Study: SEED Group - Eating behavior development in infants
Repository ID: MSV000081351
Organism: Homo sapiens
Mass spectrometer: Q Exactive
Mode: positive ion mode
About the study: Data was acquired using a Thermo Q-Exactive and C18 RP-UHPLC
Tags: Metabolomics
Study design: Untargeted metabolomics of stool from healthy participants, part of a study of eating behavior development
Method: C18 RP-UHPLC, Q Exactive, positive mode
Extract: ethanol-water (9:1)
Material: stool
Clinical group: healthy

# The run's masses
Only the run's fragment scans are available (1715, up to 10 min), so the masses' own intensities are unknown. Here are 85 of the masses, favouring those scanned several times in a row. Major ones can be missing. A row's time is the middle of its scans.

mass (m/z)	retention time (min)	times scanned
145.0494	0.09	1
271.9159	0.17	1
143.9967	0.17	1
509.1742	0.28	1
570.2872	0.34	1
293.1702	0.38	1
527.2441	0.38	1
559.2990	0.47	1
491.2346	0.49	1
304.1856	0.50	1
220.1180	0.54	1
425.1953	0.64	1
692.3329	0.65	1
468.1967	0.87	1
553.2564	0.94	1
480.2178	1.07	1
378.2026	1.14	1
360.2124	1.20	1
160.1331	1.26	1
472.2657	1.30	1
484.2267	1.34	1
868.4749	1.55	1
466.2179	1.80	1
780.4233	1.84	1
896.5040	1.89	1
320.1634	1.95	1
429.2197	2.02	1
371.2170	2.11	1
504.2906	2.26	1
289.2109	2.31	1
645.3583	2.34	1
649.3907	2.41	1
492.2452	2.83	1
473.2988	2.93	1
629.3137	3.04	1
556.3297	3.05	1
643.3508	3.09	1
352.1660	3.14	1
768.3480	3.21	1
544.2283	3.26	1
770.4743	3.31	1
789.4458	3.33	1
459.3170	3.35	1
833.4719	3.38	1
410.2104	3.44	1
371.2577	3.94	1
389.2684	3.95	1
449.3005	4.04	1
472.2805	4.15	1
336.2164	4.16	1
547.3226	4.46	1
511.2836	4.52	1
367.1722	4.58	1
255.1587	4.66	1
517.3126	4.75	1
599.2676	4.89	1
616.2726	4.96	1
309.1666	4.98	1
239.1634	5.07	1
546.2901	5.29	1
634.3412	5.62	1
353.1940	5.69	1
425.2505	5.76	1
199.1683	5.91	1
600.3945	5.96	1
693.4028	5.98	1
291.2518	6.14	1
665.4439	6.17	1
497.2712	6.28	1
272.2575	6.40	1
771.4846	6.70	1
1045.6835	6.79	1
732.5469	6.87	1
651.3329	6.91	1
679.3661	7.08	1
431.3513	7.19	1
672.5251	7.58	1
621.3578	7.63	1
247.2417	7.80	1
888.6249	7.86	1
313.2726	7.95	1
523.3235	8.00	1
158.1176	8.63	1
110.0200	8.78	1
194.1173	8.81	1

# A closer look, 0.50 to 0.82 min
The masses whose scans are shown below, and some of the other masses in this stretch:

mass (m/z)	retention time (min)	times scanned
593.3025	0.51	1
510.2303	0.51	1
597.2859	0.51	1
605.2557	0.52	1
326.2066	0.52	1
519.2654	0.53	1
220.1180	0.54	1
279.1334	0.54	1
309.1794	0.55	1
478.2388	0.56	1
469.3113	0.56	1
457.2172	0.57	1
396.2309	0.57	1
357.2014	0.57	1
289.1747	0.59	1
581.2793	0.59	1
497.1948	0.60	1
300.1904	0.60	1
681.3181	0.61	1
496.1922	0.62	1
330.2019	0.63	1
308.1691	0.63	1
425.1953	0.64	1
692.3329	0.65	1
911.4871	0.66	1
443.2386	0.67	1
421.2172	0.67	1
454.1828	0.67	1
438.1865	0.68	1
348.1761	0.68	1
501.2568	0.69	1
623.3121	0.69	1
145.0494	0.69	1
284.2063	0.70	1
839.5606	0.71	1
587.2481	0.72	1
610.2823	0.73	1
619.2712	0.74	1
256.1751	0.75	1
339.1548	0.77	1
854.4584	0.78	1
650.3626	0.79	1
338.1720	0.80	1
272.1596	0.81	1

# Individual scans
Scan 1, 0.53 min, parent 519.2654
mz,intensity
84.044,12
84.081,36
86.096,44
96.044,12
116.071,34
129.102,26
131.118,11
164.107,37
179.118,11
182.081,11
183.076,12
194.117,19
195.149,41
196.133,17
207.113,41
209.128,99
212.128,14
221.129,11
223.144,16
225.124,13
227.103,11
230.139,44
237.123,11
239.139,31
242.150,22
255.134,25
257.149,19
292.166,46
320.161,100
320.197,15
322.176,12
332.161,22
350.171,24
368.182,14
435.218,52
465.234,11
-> Ion formula C22H39N4O10+; adduct and structure open. This ion alone may not settle the call. Estimated probability 0.93.
Peak formulas, by exact mass: 84.044: C4H6NO+ | 84.081: C5H10N+ | 86.096: C5H12N+ | 96.044: C5H6NO+ | 116.071: C5H10NO2+ | 129.102: C6H13N2O+ | 131.118: C6H15N2O+ | 164.107: C10H14NO+ | 179.118: C10H15N2O+ | 182.081: C9H12NO3+ | 183.076: C8H11N2O3+ | 194.117: C11H16NO2+ | 195.149: C11H19N2O+ | 196.133: C11H18NO2+ | 207.113: C11H15N2O2+ | 209.128: C11H17N2O2+ | 212.128: C11H18NO3+ | 221.129: C12H17N2O2+ | 223.144: C12H19N2O2+ | 225.124: C11H17N2O3+ | 227.103: C10H15N2O4+ | 230.139: C11H20NO4+ | 237.123: C12H17N2O3+ | 239.139: C12H19N2O3+ | 242.150: C11H20N3O3+ | 255.134: C12H19N2O4+ | 257.149: C12H21N2O4+ | 292.166: C15H22N3O3+ | 320.161: C18H24O5+• | 320.197: C17H26N3O3+ loss of C5H13NO7 | 322.176: C16H24N3O4+ loss of C6H15NO6 | 332.161: C19H24O5+• | 350.171: C19H26O6+• | 368.182: C17H26N3O6+ loss of C5H13NO4 | 465.234: C22H33N4O7+ loss of 3 H2O

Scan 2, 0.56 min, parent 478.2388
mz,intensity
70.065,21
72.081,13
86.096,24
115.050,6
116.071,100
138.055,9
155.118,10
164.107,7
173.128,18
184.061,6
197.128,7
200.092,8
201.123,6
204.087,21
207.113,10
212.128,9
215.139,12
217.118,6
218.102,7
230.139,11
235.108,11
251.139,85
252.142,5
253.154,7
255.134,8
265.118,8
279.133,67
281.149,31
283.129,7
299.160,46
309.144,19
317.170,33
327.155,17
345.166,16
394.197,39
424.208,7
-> Ion C20H36N3O10+, likely [M+H]+ of C20H35N3O10; structure open. Estimated probability 0.97. Class: Carboxylic acids and derivatives.
Peak formulas, by exact mass: 70.065: C4H8N+ | 72.081: C4H10N+ | 86.096: C5H12N+ | 115.050: C4H7N2O2+ | 116.071: C5H10NO2+ | 138.055: C7H8NO2+ | 155.118: C8H15N2O+ | 164.107: C10H14NO+ | 173.128: C8H17N2O2+ | 184.061: C8H10NO4+ | 197.128: C10H17N2O2+ | 200.092: C9H14NO4+ | 201.123: C9H17N2O3+ | 204.087: C8H14NO5+ | 207.113: C11H15N2O2+ | 212.128: C11H18NO3+ | 215.139: C10H19N2O3+ | 217.118: C9H17N2O4+ | 218.102: C9H16NO5+ | 230.139: C11H20NO4+ | 235.108: C12H15N2O3+ | 251.139: C13H19N2O3+ | 253.154: C13H21N2O3+ | 255.134: C12H19N2O4+ | 281.149: C14H21N2O4+ loss of C6H15NO6 | 283.129: C13H19N2O5+ loss of C7H17NO5 | 299.160: C14H23N2O5+ loss of C6H13NO5 | 317.170: C14H25N2O6+ loss of C6H11NO4 | 327.155: C15H23N2O6+ loss of C5H13NO4 | 345.166: C15H25N2O7+ loss of C5H11NO3 | 394.197: C19H28N3O6+ | 424.208: C20H30N3O7+ loss of 3 H2O
Ranked candidates for C20H35N3O10 [M+H]+: CC(C)C(NC(=O)C(NCC(=O)C(O)C(O)C(O)CO)C(C)O)C(=O)N1CCCC1C(=O)O (in silico), p=0.09 | CC(C)C(NCC(=O)C(O)C(O)C(O)CO)C(=O)NC(C(=O)N1CCCC1C(=O)O)C(C)O (in silico), p=0.03 | other, p=0.88

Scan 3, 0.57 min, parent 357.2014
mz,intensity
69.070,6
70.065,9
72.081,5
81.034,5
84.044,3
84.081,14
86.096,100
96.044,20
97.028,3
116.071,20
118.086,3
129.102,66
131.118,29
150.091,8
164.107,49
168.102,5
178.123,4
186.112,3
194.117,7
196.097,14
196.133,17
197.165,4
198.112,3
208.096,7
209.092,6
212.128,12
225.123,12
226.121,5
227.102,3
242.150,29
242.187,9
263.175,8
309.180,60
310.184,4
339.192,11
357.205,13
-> Tentative composition C17H29N2O6+. Estimated probability 0.67.
Peak formulas, by exact mass: 69.070: C5H9+ | 70.065: C4H8N+ | 72.081: C4H10N+ | 81.034: C5H5O+ | 84.081: C5H10N+ | 86.096: C5H12N+ | 96.044: C5H6NO+ | 116.071: C5H10NO2+ | 129.102: C6H13N2O+ | 131.118: C6H15N2O+ | 150.091: C9H12NO+ | 164.107: C10H14NO+ loss of C7H15NO5 | 168.102: C9H14NO2+ loss of C8H15NO4 | 194.117: C11H16NO2+ loss of C6H13NO4 | 196.097: C10H14NO3+ loss of C7H15NO3 | 196.133: C11H18NO2+ loss of C6H11NO4 | 197.165: C11H21N2O+ loss of C6H8O5 | 208.096: C11H14NO3+ loss of C6H15NO3 | 209.092: C10H13N2O3+ loss of C7H16O3 | 212.128: C11H18NO3+ loss of C6H11NO3 | 225.123: C11H17N2O3+ loss of C6H12O3 | 263.175: C15H23N2O2+ loss of C2H6O4 | 309.180: C16H25N2O4+ loss of CH4O2 | 339.192: C17H27N2O5+ loss of H2O | 357.205: C17H29N2O6+ precursor

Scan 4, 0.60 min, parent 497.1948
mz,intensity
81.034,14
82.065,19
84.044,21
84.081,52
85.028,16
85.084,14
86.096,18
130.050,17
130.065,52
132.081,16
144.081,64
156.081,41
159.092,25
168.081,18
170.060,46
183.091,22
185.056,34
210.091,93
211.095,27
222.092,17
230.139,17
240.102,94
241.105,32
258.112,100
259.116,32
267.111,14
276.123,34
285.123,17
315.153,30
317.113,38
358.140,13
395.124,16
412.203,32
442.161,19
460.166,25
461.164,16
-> Ion C22H30N3O10+, likely [M+H]+ of C22H29N3O10; structure open. The selected precursor is its M+1 isotope peak. Estimated probability 0.92.

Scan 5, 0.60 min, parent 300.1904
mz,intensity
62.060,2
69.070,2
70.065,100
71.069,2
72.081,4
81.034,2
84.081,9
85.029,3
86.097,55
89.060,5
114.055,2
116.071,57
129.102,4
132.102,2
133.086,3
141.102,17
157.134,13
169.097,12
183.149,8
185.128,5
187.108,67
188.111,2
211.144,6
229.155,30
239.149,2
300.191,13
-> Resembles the [M+H]+ spectrum of diprotin A (CCC(C)C(N)C(=O)N1CCCC1C(=O)NC(C(=O)O)C(C)CC, m/z 342.2387); the precursor differs by -C3H6. Likely C14H25N3O4, observed as [M+H]+. The formula is firmer than the structure.
Peak formulas, by exact mass: 70.065: C4H8N+ | 72.081: C4H10N+ | 84.081: C5H10N+ | 86.097: C5H12N+ | 116.071: C5H10NO2+ loss of C9H16N2O2 | 129.102: C6H13N2O+ loss of C8H13NO3 | 132.102: C6H14NO2+ loss of C8H12N2O2 | 141.102: C7H13N2O+ loss of C7H13NO3 | 169.097: C8H13N2O2+ loss of C6H13NO2 | 183.149: C10H19N2O+ loss of C4H7NO3 | 187.108: C8H15N2O3+ loss of C6H11NO | 211.144: C11H19N2O2+ loss of C3H7NO2 | 229.155: C11H21N2O3+ loss of C3H5NO | 300.191: C14H26N3O4+ precursor

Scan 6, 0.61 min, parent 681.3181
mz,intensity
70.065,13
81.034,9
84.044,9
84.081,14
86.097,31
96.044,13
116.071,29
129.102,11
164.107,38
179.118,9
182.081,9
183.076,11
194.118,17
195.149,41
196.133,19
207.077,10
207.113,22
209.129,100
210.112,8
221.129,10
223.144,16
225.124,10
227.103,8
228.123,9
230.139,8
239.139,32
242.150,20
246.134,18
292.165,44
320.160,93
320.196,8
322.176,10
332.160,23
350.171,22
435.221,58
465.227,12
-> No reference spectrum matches. Tentative formulas, best first: C28H49N4O15+ 0.08. Low-mass fragments fit 164.107 C10H14NO+, 116.071 C5H10NO2+, 96.044 C5H6NO+, 86.097 C5H12N+, 84.081 C5H10N+, 84.044 C4H6NO+, 81.034 C5H5O+, 70.065 C4H8N+. Commonly read as 86.097 (leucine or isoleucine immonium), though other structures fit.

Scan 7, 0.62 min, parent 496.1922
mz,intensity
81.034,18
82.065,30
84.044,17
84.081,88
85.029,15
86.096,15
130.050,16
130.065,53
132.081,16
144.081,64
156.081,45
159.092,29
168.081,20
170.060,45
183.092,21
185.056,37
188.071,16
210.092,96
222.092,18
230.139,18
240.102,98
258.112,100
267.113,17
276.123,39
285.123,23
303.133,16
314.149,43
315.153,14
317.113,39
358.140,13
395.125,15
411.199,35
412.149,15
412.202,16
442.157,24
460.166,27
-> Ion C22H30N3O10+, likely [M+H]+ of C22H29N3O10; structure open. Estimated probability 0.92.
Peak formulas, by exact mass: 81.034: C5H5O+ | 82.065: C5H8N+ | 84.044: C4H6NO+ | 84.081: C5H10N+ | 85.029: C4H5O2+ | 86.096: C5H12N+ | 130.050: C5H8NO3+ | 130.065: C9H8N+ | 132.081: C9H10N+ | 144.081: C10H10N+ | 156.081: C11H10N+ | 159.092: C10H11N2+ | 168.081: C12H10N+ | 170.060: C11H8NO+ | 183.092: C12H11N2+ | 185.056: C7H9N2O4+ | 188.071: C11H10NO2+ | 210.092: C14H12NO+ | 222.092: C15H12NO+ | 230.139: C11H20NO4+ | 240.102: C15H14NO2+ | 258.112: C15H16NO3+ | 267.113: C16H15N2O2+ | 276.123: C15H18NO4+ | 285.123: C16H17N2O3+ | 303.133: C16H19N2O4+ loss of C6H11NO6 | 314.149: C17H20N3O3+ loss of C5H10O7 | 317.113: C16H17N2O5+ loss of C6H13NO5 | 358.140: C18H20N3O5+ loss of C4H10O5 | 395.125: C21H19N2O6+ | 411.199: C19H29N3O7+• | 412.149: C21H22N3O6+ | 442.157: C19H26N2O10+•
Ranked candidates for C22H29N3O10 [M+H]+: NC(Cc1cn(C2OC(CO)C(O)C(O)C2O)c2ccccc12)C(=O)NC(CCC(=O)O)C(=O)O (in silico), p=0.11 | other, p=0.89

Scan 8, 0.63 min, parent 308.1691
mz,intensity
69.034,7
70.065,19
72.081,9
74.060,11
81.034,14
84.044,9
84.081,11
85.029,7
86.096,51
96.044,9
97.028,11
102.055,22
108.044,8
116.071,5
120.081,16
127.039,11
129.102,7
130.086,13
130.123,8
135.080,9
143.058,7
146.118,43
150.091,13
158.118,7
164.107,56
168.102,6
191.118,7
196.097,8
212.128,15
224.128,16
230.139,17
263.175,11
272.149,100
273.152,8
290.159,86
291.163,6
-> Tentative composition C13H26NO7+. Estimated probability 0.52.
Peak formulas, by exact mass: 69.034: C4H5O+ | 70.065: C4H8N+ | 72.081: C4H10N+ | 74.060: C3H8NO+ | 81.034: C5H5O+ | 84.044: C4H6NO+ | 84.081: C5H10N+ | 85.029: C4H5O2+ | 86.096: C5H12N+ | 96.044: C5H6NO+ | 97.028: C5H5O2+ | 102.055: C4H8NO2+ | 108.044: C6H6NO+ | 116.071: C5H10NO2+ loss of C8H16O5 | 120.081: C8H10N+ | 127.039: C6H7O3+ | 130.086: C6H12NO2+ loss of C7H14O5 | 130.123: C7H16NO+ loss of C6H10O6 | 135.080: C9H11O+ | 146.118: C7H16NO2+ loss of C6H10O5 | 150.091: C9H12NO+ | 158.118: C8H16NO2+ loss of C5H10O5 | 164.107: C10H14NO+ | 168.102: C9H14NO2+ | 196.097: C10H14NO3+ | 212.128: C11H18NO3+ | 224.128: C12H18NO3+ | 230.139: C11H20NO4+ loss of C2H6O3 | 272.149: C13H22NO5+ loss of 2 H2O | 290.159: C13H24NO6+ loss of H2O

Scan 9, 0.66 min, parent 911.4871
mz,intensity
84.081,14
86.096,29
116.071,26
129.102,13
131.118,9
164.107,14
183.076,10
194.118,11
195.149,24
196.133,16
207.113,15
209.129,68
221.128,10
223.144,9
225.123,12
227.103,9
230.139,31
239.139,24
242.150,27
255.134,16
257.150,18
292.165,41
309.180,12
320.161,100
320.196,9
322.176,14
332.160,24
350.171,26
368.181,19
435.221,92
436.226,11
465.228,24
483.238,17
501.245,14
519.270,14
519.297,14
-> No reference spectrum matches. Formula: undetermined. Low-mass fragments fit 131.118 C6H15N2O+, 129.102 C6H13N2O+, 116.071 C5H10NO2+, 86.096 C5H12N+, 84.081 C5H10N+. Commonly read as 86.096 (leucine or isoleucine immonium), though other structures fit.

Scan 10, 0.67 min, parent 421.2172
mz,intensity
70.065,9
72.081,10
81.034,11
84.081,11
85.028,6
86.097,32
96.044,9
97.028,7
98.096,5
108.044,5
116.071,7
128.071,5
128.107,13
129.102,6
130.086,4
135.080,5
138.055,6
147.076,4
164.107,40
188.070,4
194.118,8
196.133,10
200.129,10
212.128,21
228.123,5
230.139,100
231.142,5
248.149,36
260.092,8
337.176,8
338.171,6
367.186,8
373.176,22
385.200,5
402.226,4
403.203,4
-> Tentative composition C18H33N2O9+. A better scan would help confirm this. Estimated probability 0.65.
Peak formulas, by exact mass: 70.065: C4H8N+ | 72.081: C4H10N+ | 81.034: C5H5O+ | 84.081: C5H10N+ | 85.028: C4H5O2+ | 86.097: C5H12N+ | 96.044: C5H6NO+ | 97.028: C5H5O2+ | 98.096: C6H12N+ | 108.044: C6H6NO+ | 116.071: C5H10NO2+ | 128.071: C6H10NO2+ | 128.107: C7H14NO+ | 129.102: C6H13N2O+ | 130.086: C6H12NO2+ | 135.080: C9H11O+ | 138.055: C7H8NO2+ | 147.076: C5H11N2O3+ | 164.107: C10H14NO+ | 194.118: C11H16NO2+ | 196.133: C11H18NO2+ | 200.129: C10H18NO3+ | 212.128: C11H18NO3+ | 228.123: C11H18NO4+ loss of C7H15NO5 | 230.139: C11H20NO4+ loss of C7H13NO5 | 248.149: C11H22NO5+ loss of C7H11NO4 | 337.176: C17H25N2O5+ | 367.186: C18H27N2O6+ loss of 3 H2O

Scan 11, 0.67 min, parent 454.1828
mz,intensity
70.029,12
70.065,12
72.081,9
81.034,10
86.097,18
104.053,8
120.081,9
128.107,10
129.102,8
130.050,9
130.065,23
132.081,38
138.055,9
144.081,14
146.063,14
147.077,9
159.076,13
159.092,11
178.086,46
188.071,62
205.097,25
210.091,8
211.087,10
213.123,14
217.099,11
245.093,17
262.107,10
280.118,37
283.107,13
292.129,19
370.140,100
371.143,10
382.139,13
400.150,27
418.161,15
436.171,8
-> Ion C20H28N3O9+, likely [M+H]+ of C20H27N3O9; structure open. Estimated probability 0.97. Class: Carboxylic acids and derivatives.
Peak formulas, by exact mass: 70.029: C3H4NO+ | 70.065: C4H8N+ | 72.081: C4H10N+ | 81.034: C5H5O+ | 86.097: C5H12N+ | 120.081: C8H10N+ | 128.107: C7H14NO+ | 129.102: C6H13N2O+ | 130.050: C5H8NO3+ | 130.065: C9H8N+ | 132.081: C9H10N+ | 138.055: C7H8NO2+ | 144.081: C10H10N+ | 147.077: C5H11N2O3+ | 159.076: C6H11N2O3+ | 159.092: C10H11N2+ | 178.086: C10H12NO2+ | 188.071: C11H10NO2+ | 205.097: C11H13N2O2+ | 210.091: C14H12NO+ | 211.087: C13H11N2O+ | 213.123: C10H17N2O3+ | 245.093: C13H13N2O3+ | 262.107: C14H16NO4+ loss of C6H12N2O5 | 280.118: C14H18NO5+ loss of C6H10N2O4 | 292.129: C14H18N3O4+ loss of C6H10O5 | 370.140: C19H20N3O5+ | 382.139: C20H20N3O5+ | 400.150: C20H22N3O6+ loss of 3 H2O | 418.161: C20H24N3O7+ loss of 2 H2O | 436.171: C20H26N3O8+ loss of H2O
Ranked candidates for C20H27N3O9 [M+H]+: O=C(O)C(Cc1c[nH]c2ccccc12)NC(=O)C(CO)NCC(=O)C(O)C(O)C(O)CO (in silico), p=0.11 | O=C(O)C(Cc1c[nH]c2ccccc12)NC(=O)C(CO)NCC1(O)OC(CO)C(O)C1O (in silico), p=0.03 | other, p=0.86

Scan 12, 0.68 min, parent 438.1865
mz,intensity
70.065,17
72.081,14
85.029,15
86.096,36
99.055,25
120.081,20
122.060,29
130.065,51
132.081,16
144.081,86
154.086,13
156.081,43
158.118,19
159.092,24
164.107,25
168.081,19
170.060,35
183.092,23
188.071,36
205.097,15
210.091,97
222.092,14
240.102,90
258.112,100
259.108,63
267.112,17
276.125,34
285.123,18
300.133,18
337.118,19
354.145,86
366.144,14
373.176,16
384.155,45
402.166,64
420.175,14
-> Ion C20H28N3O8+, likely [M+H]+ of C20H27N3O8; structure open. Estimated probability 0.98. Class: Carboxylic acids and derivatives.
Peak formulas, by exact mass: 70.065: C4H8N+ | 72.081: C4H10N+ | 85.029: C4H5O2+ | 86.096: C5H12N+ | 99.055: C4H7N2O+ | 120.081: C8H10N+ | 122.060: C7H8NO+ | 130.065: C9H8N+ | 132.081: C9H10N+ | 144.081: C10H10N+ | 154.086: C8H12NO2+ | 156.081: C11H10N+ | 158.118: C8H16NO2+ | 159.092: C10H11N2+ | 164.107: C10H14NO+ | 168.081: C12H10N+ | 170.060: C11H8NO+ | 183.092: C12H11N2+ | 188.071: C11H10NO2+ | 205.097: C11H13N2O2+ | 210.091: C14H12NO+ | 222.092: C15H12NO+ | 240.102: C15H14NO2+ loss of C5H14N2O6 | 258.112: C15H16NO3+ loss of C5H12N2O5 | 259.108: C14H15N2O3+ loss of C6H13NO5 | 276.125: C18H16N2O+• | 285.123: C16H17N2O3+ loss of C4H11NO5 | 300.133: C16H18N3O3+ loss of C4H10O5 | 337.118: C19H17N2O4+ | 354.145: C19H20N3O4+ | 366.144: C20H20N3O4+ | 384.155: C20H22N3O5+ loss of 3 H2O | 402.166: C20H24N3O6+ loss of 2 H2O | 420.175: C20H26N3O7+ loss of H2O

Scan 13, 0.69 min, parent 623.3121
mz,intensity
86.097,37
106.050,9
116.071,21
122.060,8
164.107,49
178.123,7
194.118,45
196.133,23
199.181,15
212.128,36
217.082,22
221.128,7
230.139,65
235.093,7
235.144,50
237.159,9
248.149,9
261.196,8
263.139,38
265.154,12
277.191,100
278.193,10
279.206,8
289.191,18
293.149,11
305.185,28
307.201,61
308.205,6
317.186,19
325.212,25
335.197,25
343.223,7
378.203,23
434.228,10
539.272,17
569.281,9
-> Tentative composition C26H47N4O13+. This ion alone may not settle the call. Estimated probability 0.54.
Peak formulas, by exact mass: 86.097: C5H12N+ | 106.050: C3H8NO3+ | 116.071: C5H10NO2+ | 122.060: C7H8NO+ | 164.107: C10H14NO+ | 178.123: C11H16NO+ | 194.118: C11H16NO2+ | 196.133: C11H18NO2+ | 199.181: C11H23N2O+ | 212.128: C11H18NO3+ | 217.082: C8H13N2O5+ | 221.128: C12H17N2O2+ | 230.139: C11H20NO4+ | 235.093: C8H15N2O6+ | 235.144: C13H19N2O2+ | 237.159: C13H21N2O2+ | 248.149: C11H22NO5+ | 261.196: C16H25N2O+ | 263.139: C14H19N2O3+ | 265.154: C14H21N2O3+ | 277.191: C16H25N2O2+ | 279.206: C16H27N2O2+ | 289.191: C17H25N2O2+ | 293.149: C15H21N2O4+ | 305.185: C17H25N2O3+ | 307.201: C17H27N2O3+ | 317.186: C18H25N2O3+ | 325.212: C17H29N2O4+ | 335.197: C18H27N2O4+ | 343.223: C17H31N2O5+ | 378.203: C21H30O6+• | 569.281: C26H41N4O10+ loss of 3 H2O

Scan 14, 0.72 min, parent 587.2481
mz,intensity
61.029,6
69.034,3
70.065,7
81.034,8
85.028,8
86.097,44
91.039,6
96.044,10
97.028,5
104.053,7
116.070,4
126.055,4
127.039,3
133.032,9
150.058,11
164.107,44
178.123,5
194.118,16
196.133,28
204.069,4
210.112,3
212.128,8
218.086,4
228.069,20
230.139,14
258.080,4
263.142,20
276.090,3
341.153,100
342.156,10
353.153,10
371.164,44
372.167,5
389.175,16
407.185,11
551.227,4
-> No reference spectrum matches. Formula: undetermined. Losses from the precursor: C6H12O6 to 407.185, C12H20O10 to 263.142. Low-mass fragments fit 164.107 C10H14NO+, 97.028 C5H5O2+, 96.044 C5H6NO+, 91.039 C3H7O3+, 86.097 C5H12N+, 85.028 C4H5O2+, 81.034 C5H5O+, 70.065 C4H8N+, 61.029 C2H5O2+. Commonly read as 86.097 (leucine or isoleucine immonium), though other structures fit.

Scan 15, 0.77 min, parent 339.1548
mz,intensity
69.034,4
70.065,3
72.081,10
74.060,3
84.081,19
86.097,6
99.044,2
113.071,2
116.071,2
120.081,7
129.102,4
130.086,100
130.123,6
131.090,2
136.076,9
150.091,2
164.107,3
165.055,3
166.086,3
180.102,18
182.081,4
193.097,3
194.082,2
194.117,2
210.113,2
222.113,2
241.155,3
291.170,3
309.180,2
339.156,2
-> Ion C16H23N2O6+, likely [M+H]+ of C16H22N2O6; structure open. Estimated probability 0.92.
Peak formulas, by exact mass: 72.081: C4H10N+ | 84.081: C5H10N+ | 86.097: C5H12N+ | 120.081: C8H10N+ | 129.102: C6H13N2O+ | 130.086: C6H12NO2+ | 130.123: C7H16NO+ | 136.076: C8H10NO+ | 180.102: C10H14NO2+ loss of C6H9NO4 | 182.081: C9H12NO3+ loss of C7H11NO3 | 339.156: C16H23N2O6+ precursor

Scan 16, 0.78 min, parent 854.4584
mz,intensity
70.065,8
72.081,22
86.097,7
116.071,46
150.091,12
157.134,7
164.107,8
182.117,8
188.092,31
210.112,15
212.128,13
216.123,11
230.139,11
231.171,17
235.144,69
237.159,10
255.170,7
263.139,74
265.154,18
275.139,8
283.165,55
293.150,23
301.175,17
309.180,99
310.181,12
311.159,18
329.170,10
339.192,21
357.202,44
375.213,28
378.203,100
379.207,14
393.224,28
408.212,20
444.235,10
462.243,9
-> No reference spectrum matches. Formula: undetermined. Low-mass fragments fit 157.134 C8H17N2O+, 150.091 C9H12NO+, 116.071 C5H10NO2+, 86.097 C5H12N+, 72.081 C4H10N+, 70.065 C4H8N+.

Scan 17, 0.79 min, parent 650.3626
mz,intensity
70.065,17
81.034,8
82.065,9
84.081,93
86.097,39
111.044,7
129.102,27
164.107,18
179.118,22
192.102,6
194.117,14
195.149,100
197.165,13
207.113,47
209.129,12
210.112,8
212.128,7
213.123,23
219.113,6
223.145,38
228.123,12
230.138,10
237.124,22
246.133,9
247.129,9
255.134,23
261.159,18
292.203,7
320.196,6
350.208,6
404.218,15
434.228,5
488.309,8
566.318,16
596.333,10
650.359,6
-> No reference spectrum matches. Formula: undetermined. Losses from the precursor: 3 H2O to 596.333. Low-mass fragments fit 164.107 C10H14NO+, 129.102 C6H13N2O+, 111.044 C6H7O2+, 86.097 C5H12N+, 84.081 C5H10N+, 82.065 C5H8N+, 81.034 C5H5O+, 70.065 C4H8N+. Commonly read as 86.097 (leucine or isoleucine immonium), 84.081 (lysine or pipecolate immonium), 70.065 (proline immonium), though other structures fit.

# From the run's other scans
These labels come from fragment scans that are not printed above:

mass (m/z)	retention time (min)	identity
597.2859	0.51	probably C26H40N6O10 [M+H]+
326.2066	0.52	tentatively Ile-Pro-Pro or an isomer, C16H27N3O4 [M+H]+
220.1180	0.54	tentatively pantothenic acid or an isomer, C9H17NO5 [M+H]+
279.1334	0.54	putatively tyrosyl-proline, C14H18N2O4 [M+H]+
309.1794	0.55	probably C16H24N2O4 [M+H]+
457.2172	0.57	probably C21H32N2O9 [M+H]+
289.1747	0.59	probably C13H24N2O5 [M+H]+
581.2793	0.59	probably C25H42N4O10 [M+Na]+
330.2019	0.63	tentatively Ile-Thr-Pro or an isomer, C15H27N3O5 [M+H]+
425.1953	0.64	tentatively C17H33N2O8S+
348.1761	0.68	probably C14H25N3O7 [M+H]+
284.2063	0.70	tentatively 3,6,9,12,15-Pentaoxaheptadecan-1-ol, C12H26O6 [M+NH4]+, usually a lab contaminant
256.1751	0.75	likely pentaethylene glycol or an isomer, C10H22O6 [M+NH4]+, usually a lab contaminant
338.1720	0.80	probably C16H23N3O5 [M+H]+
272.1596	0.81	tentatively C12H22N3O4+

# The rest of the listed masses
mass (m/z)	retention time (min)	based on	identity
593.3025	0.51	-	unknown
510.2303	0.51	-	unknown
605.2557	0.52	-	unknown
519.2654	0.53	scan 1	probably C22H39N4O10+
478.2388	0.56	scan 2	probably C20H35N3O10 [M+H]+
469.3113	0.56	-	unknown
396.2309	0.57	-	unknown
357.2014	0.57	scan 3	tentatively C17H29N2O6+
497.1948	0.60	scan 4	perhaps an isotope peak of C22H30N3O10+
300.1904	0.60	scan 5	probably C14H25N3O4 [M+H]+
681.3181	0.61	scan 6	unknown
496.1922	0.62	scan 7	probably C22H29N3O10 [M+H]+
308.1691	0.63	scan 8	tentatively C13H26NO7+
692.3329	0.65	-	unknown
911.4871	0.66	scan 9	unknown
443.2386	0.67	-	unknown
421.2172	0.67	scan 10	tentatively C18H33N2O9+
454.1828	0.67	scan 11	probably C20H27N3O9 [M+H]+
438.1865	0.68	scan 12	probably C20H27N3O8 [M+H]+
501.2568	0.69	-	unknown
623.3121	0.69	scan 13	tentatively C26H47N4O13+
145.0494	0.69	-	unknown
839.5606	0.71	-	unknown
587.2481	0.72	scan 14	unknown
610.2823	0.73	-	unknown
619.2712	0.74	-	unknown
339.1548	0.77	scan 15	probably C16H22N2O6 [M+H]+
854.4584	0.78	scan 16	unknown
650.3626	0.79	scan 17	unknown